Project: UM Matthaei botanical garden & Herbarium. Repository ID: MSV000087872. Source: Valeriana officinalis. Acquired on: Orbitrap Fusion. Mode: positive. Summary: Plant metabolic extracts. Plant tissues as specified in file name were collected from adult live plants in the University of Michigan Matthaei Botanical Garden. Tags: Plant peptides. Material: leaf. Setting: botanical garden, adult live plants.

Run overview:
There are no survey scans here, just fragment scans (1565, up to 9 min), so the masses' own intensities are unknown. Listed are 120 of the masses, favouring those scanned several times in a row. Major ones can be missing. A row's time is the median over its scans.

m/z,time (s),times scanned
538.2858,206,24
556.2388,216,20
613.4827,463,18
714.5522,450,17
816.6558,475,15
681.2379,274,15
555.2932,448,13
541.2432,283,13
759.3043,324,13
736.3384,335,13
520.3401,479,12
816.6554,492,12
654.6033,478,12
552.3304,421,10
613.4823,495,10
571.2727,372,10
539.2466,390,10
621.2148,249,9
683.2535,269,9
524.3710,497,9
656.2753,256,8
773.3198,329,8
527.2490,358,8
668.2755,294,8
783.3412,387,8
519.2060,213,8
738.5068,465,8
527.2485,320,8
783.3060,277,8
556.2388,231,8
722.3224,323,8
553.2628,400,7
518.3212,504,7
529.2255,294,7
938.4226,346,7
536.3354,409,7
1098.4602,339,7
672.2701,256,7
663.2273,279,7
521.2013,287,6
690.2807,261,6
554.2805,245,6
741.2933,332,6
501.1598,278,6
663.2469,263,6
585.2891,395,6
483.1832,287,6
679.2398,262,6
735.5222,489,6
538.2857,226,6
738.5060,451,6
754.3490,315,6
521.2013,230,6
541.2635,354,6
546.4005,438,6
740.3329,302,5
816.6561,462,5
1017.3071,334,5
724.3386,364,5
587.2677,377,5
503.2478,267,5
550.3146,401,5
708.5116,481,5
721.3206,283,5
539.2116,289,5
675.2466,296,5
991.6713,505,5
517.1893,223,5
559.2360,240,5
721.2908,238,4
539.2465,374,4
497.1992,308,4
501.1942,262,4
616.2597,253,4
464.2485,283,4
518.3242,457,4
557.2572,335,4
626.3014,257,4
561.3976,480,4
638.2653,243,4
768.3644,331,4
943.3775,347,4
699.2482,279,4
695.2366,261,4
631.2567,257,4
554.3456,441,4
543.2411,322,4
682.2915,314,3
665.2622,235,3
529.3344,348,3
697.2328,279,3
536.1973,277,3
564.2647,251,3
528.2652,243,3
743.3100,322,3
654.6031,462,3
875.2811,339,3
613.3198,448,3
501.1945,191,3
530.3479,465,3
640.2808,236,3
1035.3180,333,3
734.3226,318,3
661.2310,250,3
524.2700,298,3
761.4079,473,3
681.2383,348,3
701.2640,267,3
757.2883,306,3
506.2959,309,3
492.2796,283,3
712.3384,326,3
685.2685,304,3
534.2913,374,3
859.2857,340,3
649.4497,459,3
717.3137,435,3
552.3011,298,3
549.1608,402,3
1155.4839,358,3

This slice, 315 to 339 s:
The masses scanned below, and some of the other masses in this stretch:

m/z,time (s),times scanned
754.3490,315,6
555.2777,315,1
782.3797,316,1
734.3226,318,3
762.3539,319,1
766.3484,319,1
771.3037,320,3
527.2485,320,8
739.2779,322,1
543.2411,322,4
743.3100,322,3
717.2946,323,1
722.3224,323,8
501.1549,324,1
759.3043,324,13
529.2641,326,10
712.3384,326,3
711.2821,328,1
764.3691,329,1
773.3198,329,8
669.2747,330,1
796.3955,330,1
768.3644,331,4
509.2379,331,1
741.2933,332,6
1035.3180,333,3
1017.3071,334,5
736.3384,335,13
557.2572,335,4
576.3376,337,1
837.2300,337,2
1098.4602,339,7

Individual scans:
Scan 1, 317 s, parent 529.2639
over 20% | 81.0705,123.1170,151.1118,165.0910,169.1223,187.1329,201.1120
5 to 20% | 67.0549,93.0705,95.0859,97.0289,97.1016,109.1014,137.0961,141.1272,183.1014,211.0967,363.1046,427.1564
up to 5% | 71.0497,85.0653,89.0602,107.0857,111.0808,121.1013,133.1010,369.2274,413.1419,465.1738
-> Likely formula C26H40O11 ([M+H]+, ion C26H41O11+). Confidence 0.81.
Fragment ions:
  67.0549 C5H7+
  81.0705 C6H9+
  93.0705 C7H9+
  95.0859 C7H11+
  97.0289 C5H5O2+
  97.1016 C7H13+
  109.1014 C8H13+
  123.1170 C9H15+
  137.0961 C9H13O+
  141.1272 C9H17O+
  151.1118 C10H15O+
  165.0910 C10H13O2+
  169.1223 C10H17O2+
  183.1014 C10H15O3+
  187.1329 C10H19O3+
  201.1120 C10H17O4+
  211.0967 C11H15O4+
  369.2274 C20H33O6+

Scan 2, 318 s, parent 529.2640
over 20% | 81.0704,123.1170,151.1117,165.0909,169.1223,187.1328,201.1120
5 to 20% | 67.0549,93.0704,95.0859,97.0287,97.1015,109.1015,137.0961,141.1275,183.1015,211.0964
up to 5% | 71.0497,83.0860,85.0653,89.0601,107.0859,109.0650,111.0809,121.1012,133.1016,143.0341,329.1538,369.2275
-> Likely formula C26H40O11 ([M+H]+, ion C26H41O11+). Confidence 0.81.
Fragment ions:
  67.0549 C5H7+
  81.0704 C6H9+
  93.0704 C7H9+
  95.0859 C7H11+
  97.0287 C5H5O2+
  97.1015 C7H13+
  109.1015 C8H13+
  123.1170 C9H15+
  137.0961 C9H13O+
  141.1275 C9H17O+
  151.1117 C10H15O+
  165.0909 C10H13O2+
  169.1223 C10H17O2+
  183.1015 C10H15O3+
  187.1328 C10H19O3+
  201.1120 C10H17O4+
  211.0964 C11H15O4+
  369.2275 C20H33O6+

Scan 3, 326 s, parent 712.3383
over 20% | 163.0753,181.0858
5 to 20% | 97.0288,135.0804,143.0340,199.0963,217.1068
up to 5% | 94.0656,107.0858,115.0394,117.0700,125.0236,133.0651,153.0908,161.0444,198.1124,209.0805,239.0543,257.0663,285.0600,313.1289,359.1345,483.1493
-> Likely formula C31H50O17 ([M+NH4]+, ion C31H54NO17+). Confidence 0.91.
Fragment ions:
  97.0288 C5H5O2+
  135.0804 C9H11O+
  143.0340 C6H7O4+
  161.0444 C6H9O5+
  163.0753 C10H11O2+
  181.0858 C10H13O3+
  199.0963 C10H15O4+

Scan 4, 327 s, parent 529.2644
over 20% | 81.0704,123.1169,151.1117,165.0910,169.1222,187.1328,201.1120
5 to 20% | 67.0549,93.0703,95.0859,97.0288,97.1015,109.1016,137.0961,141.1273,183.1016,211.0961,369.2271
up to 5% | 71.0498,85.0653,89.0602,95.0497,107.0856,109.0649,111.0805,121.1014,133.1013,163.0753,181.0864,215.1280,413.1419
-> Likely formula C26H40O11 ([M+H]+, ion C26H41O11+). Confidence 0.81.
Fragment ions:
  67.0549 C5H7+
  81.0704 C6H9+
  93.0703 C7H9+
  95.0859 C7H11+
  97.0288 C5H5O2+
  97.1015 C7H13+
  109.1016 C8H13+
  123.1169 C9H15+
  137.0961 C9H13O+
  141.1273 C9H17O+
  151.1117 C10H15O+
  165.0910 C10H13O2+
  169.1222 C10H17O2+
  183.1016 C10H15O3+
  187.1328 C10H19O3+
  201.1120 C10H17O4+
  369.2271 C20H33O6+

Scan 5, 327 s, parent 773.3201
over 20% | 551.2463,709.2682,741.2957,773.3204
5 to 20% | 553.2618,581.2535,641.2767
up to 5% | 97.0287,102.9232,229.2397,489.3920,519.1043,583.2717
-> Precursor loses CH4O to 741.2957. Fragments with one fitting formula: 97.0287 C5H5O2+.

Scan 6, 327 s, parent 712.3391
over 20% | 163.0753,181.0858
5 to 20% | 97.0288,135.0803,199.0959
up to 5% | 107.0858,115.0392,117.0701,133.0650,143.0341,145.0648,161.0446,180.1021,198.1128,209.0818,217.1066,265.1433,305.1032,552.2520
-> Likely formula C31H50O17 ([M+NH4]+, ion C31H54NO17+). Confidence 0.90.
Fragment ions:
  97.0288 C5H5O2+
  107.0858 C8H11+
  135.0803 C9H11O+
  163.0753 C10H11O2+
  181.0858 C10H13O3+

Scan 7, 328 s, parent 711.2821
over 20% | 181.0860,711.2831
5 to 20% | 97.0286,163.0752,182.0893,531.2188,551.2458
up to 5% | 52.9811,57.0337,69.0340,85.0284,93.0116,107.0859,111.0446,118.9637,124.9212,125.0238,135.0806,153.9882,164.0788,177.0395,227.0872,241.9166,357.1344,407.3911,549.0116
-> Precursor loses C6H12O6 to 531.2188. Fragments with one fitting formula: 125.0238 C6H5O3+, 111.0446 C6H7O2+, 107.0859 C8H11+, 97.0286 C5H5O2+, 85.0284 C4H5O2+, 69.0340 C4H5O+, 57.0337 C3H5O+.

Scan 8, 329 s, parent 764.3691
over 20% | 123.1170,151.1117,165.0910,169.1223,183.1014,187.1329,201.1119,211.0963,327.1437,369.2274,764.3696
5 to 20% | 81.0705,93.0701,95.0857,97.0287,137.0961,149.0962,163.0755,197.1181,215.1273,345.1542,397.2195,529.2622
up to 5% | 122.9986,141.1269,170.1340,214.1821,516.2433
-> Ion formula probably C35H58NO17+. Confidence 0.51.
Fragment ions:
  81.0705 C6H9+
  93.0701 C7H9+
  95.0857 C7H11+
  97.0287 C5H5O2+
  123.1170 C9H15+
  137.0961 C9H13O+
  149.0962 C10H13O+
  151.1117 C10H15O+
  163.0755 C10H11O2+
  165.0910 C10H13O2+
  169.1223 C10H17O2+
  183.1014 C10H15O3+
  187.1329 C10H19O3+
  197.1181 C11H17O3+
  201.1119 C10H17O4+
  327.1437 C16H23O7+
  369.2274 C20H33O6+
  764.3696 precursor

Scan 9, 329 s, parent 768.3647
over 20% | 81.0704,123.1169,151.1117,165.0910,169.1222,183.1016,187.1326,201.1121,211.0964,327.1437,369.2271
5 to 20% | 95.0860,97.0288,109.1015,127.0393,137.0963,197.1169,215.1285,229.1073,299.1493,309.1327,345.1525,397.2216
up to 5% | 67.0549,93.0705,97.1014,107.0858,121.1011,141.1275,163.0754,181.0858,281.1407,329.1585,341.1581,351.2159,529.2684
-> Likely formula C34H54O18 ([M+NH4]+, ion C34H58NO18+). Confidence 0.79.
Fragment ions:
  67.0549 C5H7+
  81.0704 C6H9+
  93.0705 C7H9+
  95.0860 C7H11+
  97.0288 C5H5O2+
  109.1015 C8H13+
  123.1169 C9H15+
  127.0393 C6H7O3+
  137.0963 C9H13O+
  141.1275 C9H17O+
  151.1117 C10H15O+
  163.0754 C10H11O2+
  165.0910 C10H13O2+
  169.1222 C10H17O2+
  181.0858 C10H13O3+
  183.1016 C10H15O3+
  201.1121 C10H17O4+
  211.0964 C11H15O4+
  215.1285 C11H19O4+
  229.1073 C11H17O5+
  299.1493 C15H23O6+
  327.1437 C16H23O7+
  345.1525 C26H19N+•
  369.2271 C20H33O6+

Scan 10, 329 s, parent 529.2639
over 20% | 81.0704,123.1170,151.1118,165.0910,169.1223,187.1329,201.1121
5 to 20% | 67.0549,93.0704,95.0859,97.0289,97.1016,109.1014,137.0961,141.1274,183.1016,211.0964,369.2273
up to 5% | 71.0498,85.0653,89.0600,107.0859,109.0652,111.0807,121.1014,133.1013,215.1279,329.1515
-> Likely formula C26H40O11 ([M+H]+, ion C26H41O11+). Confidence 0.81.
Fragment ions:
  67.0549 C5H7+
  81.0704 C6H9+
  93.0704 C7H9+
  95.0859 C7H11+
  97.0289 C5H5O2+
  97.1016 C7H13+
  109.1014 C8H13+
  123.1170 C9H15+
  133.1013 C10H13+
  137.0961 C9H13O+
  141.1274 C9H17O+
  151.1118 C10H15O+
  165.0910 C10H13O2+
  169.1223 C10H17O2+
  183.1016 C10H15O3+
  187.1329 C10H19O3+
  201.1121 C10H17O4+
  211.0964 C11H15O4+
  369.2273 C20H33O6+

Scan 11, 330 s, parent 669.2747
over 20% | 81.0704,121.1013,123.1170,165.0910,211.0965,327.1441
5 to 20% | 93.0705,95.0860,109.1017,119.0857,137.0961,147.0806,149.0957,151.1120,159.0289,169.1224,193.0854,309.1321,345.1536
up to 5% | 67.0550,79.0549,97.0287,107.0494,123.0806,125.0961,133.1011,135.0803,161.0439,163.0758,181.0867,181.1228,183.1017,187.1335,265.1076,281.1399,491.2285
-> Ion formula probably C32H45O15+. Confidence 0.58.
Fragment ions:
  81.0704 C6H9+
  93.0705 C7H9+
  95.0860 C7H11+
  107.0494 C7H7O+
  109.1017 C8H13+
  119.0857 C9H11+
  121.1013 C9H13+
  123.1170 C9H15+
  137.0961 C9H13O+
  147.0806 C10H11O+
  149.0957 C10H13O+
  151.1120 C10H15O+
  159.0289 C6H7O5+
  165.0910 C10H13O2+
  169.1224 C10H17O2+
  181.1228 C11H17O2+
  183.1017 C10H15O3+
  211.0965 C11H15O4+
  327.1441 C16H23O7+

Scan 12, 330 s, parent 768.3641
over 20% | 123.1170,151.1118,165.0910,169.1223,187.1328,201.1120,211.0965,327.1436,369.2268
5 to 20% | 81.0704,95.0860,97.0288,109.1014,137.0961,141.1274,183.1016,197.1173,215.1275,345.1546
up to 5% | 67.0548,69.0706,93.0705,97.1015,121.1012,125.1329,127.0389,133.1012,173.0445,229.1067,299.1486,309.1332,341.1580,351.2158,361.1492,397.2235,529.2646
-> Likely formula C34H54O18 ([M+NH4]+, ion C34H58NO18+). Confidence 0.79.
Fragment ions:
  81.0704 C6H9+
  93.0705 C7H9+
  95.0860 C7H11+
  97.0288 C5H5O2+
  109.1014 C8H13+
  123.1170 C9H15+
  137.0961 C9H13O+
  141.1274 C9H17O+
  151.1118 C10H15O+
  165.0910 C10H13O2+
  169.1223 C10H17O2+
  183.1016 C10H15O3+
  187.1328 C10H19O3+
  197.1173 C11H17O3+
  201.1120 C10H17O4+
  211.0965 C11H15O4+
  309.1332 C16H21O6+
  345.1546 C16H25O8+
  397.2235 C21H33O7+

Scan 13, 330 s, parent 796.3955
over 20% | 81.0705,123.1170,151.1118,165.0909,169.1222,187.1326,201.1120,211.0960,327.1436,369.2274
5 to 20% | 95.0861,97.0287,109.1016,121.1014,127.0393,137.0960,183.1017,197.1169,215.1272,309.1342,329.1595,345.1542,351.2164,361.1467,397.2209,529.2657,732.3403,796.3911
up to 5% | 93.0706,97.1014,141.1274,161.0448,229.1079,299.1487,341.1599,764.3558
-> Fragments with one fitting formula: 127.0393 C6H7O3+, 123.1170 C9H15+, 121.1014 C9H13+, 109.1016 C8H13+, 97.0287 C5H5O2+, 95.0861 C7H11+, 81.0705 C6H9+.

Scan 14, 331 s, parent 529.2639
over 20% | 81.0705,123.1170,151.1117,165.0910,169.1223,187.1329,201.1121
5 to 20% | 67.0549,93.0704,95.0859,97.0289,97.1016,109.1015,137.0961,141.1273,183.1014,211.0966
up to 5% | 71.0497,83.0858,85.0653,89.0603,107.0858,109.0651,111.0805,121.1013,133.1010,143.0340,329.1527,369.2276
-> Likely formula C26H40O11 ([M+H]+, ion C26H41O11+). Confidence 0.81.
Fragment ions:
  67.0549 C5H7+
  81.0705 C6H9+
  93.0704 C7H9+
  95.0859 C7H11+
  97.0289 C5H5O2+
  97.1016 C7H13+
  109.1015 C8H13+
  121.1013 C9H13+
  123.1170 C9H15+
  137.0961 C9H13O+
  141.1273 C9H17O+
  151.1117 C10H15O+
  165.0910 C10H13O2+
  169.1223 C10H17O2+
  183.1014 C10H15O3+
  187.1329 C10H19O3+
  201.1121 C10H17O4+
  211.0966 C11H15O4+
  369.2276 C20H33O6+

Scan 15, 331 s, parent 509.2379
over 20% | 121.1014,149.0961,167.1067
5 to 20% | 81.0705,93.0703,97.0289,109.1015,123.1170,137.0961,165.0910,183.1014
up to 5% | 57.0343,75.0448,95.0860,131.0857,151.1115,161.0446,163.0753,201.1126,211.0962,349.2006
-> The ion is C26H37O10+. Confidence 0.96.
Fragment ions:
  81.0705 C6H9+
  93.0703 C7H9+
  97.0289 C5H5O2+
  109.1015 C8H13+
  121.1014 C9H13+
  123.1170 C9H15+
  137.0961 C9H13O+
  149.0961 C10H13O+
  165.0910 C10H13O2+
  167.1067 C10H15O2+
  183.1014 C10H15O3+
  201.1126 C10H17O4+

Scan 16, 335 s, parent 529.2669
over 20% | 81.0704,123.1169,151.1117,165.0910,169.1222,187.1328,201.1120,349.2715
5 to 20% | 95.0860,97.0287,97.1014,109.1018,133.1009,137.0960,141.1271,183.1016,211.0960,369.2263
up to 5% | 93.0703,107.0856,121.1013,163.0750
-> Likely formula C26H40O11 ([M+H]+, ion C26H41O11+). Confidence 0.81.
Fragment ions:
  81.0704 C6H9+
  93.0703 C7H9+
  95.0860 C7H11+
  97.0287 C5H5O2+
  97.1014 C7H13+
  109.1018 C8H13+
  123.1169 C9H15+
  133.1009 C10H13+
  137.0960 C9H13O+
  141.1271 C9H17O+
  151.1117 C10H15O+
  165.0910 C10H13O2+
  169.1222 C10H17O2+
  183.1016 C10H15O3+
  187.1328 C10H19O3+
  201.1120 C10H17O4+

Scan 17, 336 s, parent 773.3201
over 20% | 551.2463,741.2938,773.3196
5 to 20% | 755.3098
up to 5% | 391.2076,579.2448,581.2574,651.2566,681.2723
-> Appears at about the same time as scan 9, and together they fit one molecule, C34H54O18, as [M+NH4]+ there and [M+Na]+ here. So this ion is probably C34H54NaO18+.
Fragment ions:
  551.2463 C26H40NaO11+
  741.2938 C33H50NaO17+ (CH4O lost)
  755.3098 C34H52NaO17+ (H2O lost)
  773.3196 precursor

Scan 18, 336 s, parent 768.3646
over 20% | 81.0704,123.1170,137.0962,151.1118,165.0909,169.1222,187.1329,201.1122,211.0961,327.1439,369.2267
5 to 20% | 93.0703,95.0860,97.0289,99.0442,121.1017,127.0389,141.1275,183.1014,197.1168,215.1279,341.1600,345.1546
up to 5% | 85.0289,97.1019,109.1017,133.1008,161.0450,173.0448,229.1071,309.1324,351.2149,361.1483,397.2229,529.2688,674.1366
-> Likely formula C34H54O18 ([M+NH4]+, ion C34H58NO18+). Confidence 0.79.
Fragment ions:
  81.0704 C6H9+
  93.0703 C7H9+
  95.0860 C7H11+
  97.0289 C5H5O2+
  97.1019 C7H13+
  99.0442 C5H7O2+
  109.1017 C8H13+
  121.1017 C9H13+
  123.1170 C9H15+
  127.0389 C6H7O3+
  137.0962 C9H13O+
  141.1275 C9H17O+
  151.1118 C10H15O+
  165.0909 C10H13O2+
  169.1222 C10H17O2+
  183.1014 C10H15O3+
  187.1329 C10H19O3+
  201.1122 C10H17O4+
  215.1279 C11H19O4+
  229.1071 C11H17O5+
  327.1439 C16H23O7+
  341.1600 C17H25O7+
  345.1546 C16H25O8+
  397.2229 C21H33O7+

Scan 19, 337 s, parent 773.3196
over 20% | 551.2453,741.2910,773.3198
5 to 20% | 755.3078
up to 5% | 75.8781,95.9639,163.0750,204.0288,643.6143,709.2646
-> Elutes with scan 9, and the two masses fit one molecule, C34H54O18, as [M+NH4]+ there and [M+Na]+ here. That would make the ion C34H54NaO18+.

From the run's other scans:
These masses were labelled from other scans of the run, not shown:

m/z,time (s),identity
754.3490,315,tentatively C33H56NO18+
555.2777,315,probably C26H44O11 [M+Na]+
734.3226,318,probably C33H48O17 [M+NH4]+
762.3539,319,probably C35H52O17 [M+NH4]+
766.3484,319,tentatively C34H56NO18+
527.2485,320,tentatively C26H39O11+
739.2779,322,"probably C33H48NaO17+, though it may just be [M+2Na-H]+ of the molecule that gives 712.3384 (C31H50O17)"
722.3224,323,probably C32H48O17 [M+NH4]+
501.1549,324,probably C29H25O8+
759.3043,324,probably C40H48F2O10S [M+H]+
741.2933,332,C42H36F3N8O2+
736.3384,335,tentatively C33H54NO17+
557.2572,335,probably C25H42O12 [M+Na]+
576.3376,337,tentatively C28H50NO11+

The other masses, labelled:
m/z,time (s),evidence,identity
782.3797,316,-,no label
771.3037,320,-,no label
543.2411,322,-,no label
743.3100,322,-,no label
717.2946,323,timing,probably [M+Na]+ of the molecule that gives 712.3384 (C31H50O17)
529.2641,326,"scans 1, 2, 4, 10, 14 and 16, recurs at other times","probably C26H40O11 [M+H]+ (perhaps background, or a peak's tail)"
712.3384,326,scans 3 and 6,probably C31H50O17 [M+NH4]+
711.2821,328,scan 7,no label
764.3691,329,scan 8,tentatively C35H58NO17+
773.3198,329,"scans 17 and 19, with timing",probably [M+Na]+ of the molecule that gives 768.3644 (C34H54O18)
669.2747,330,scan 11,tentatively C32H45O15+
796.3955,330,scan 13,no label
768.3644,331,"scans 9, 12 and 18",probably C34H54O18 [M+NH4]+
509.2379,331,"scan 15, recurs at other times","C26H37O10+ (perhaps background, or a peak's tail)"
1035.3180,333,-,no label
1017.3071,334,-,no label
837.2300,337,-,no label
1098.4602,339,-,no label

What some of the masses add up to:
- At 326 s, 2 masses probably come from one molecule, C31H50O17: 712.3384 [M+NH4]+ and 717.2946 [M+Na]+.
- At 331 s, 2 masses probably come from one molecule, C34H54O18: 768.3644 [M+NH4]+ and 773.3198 [M+Na]+.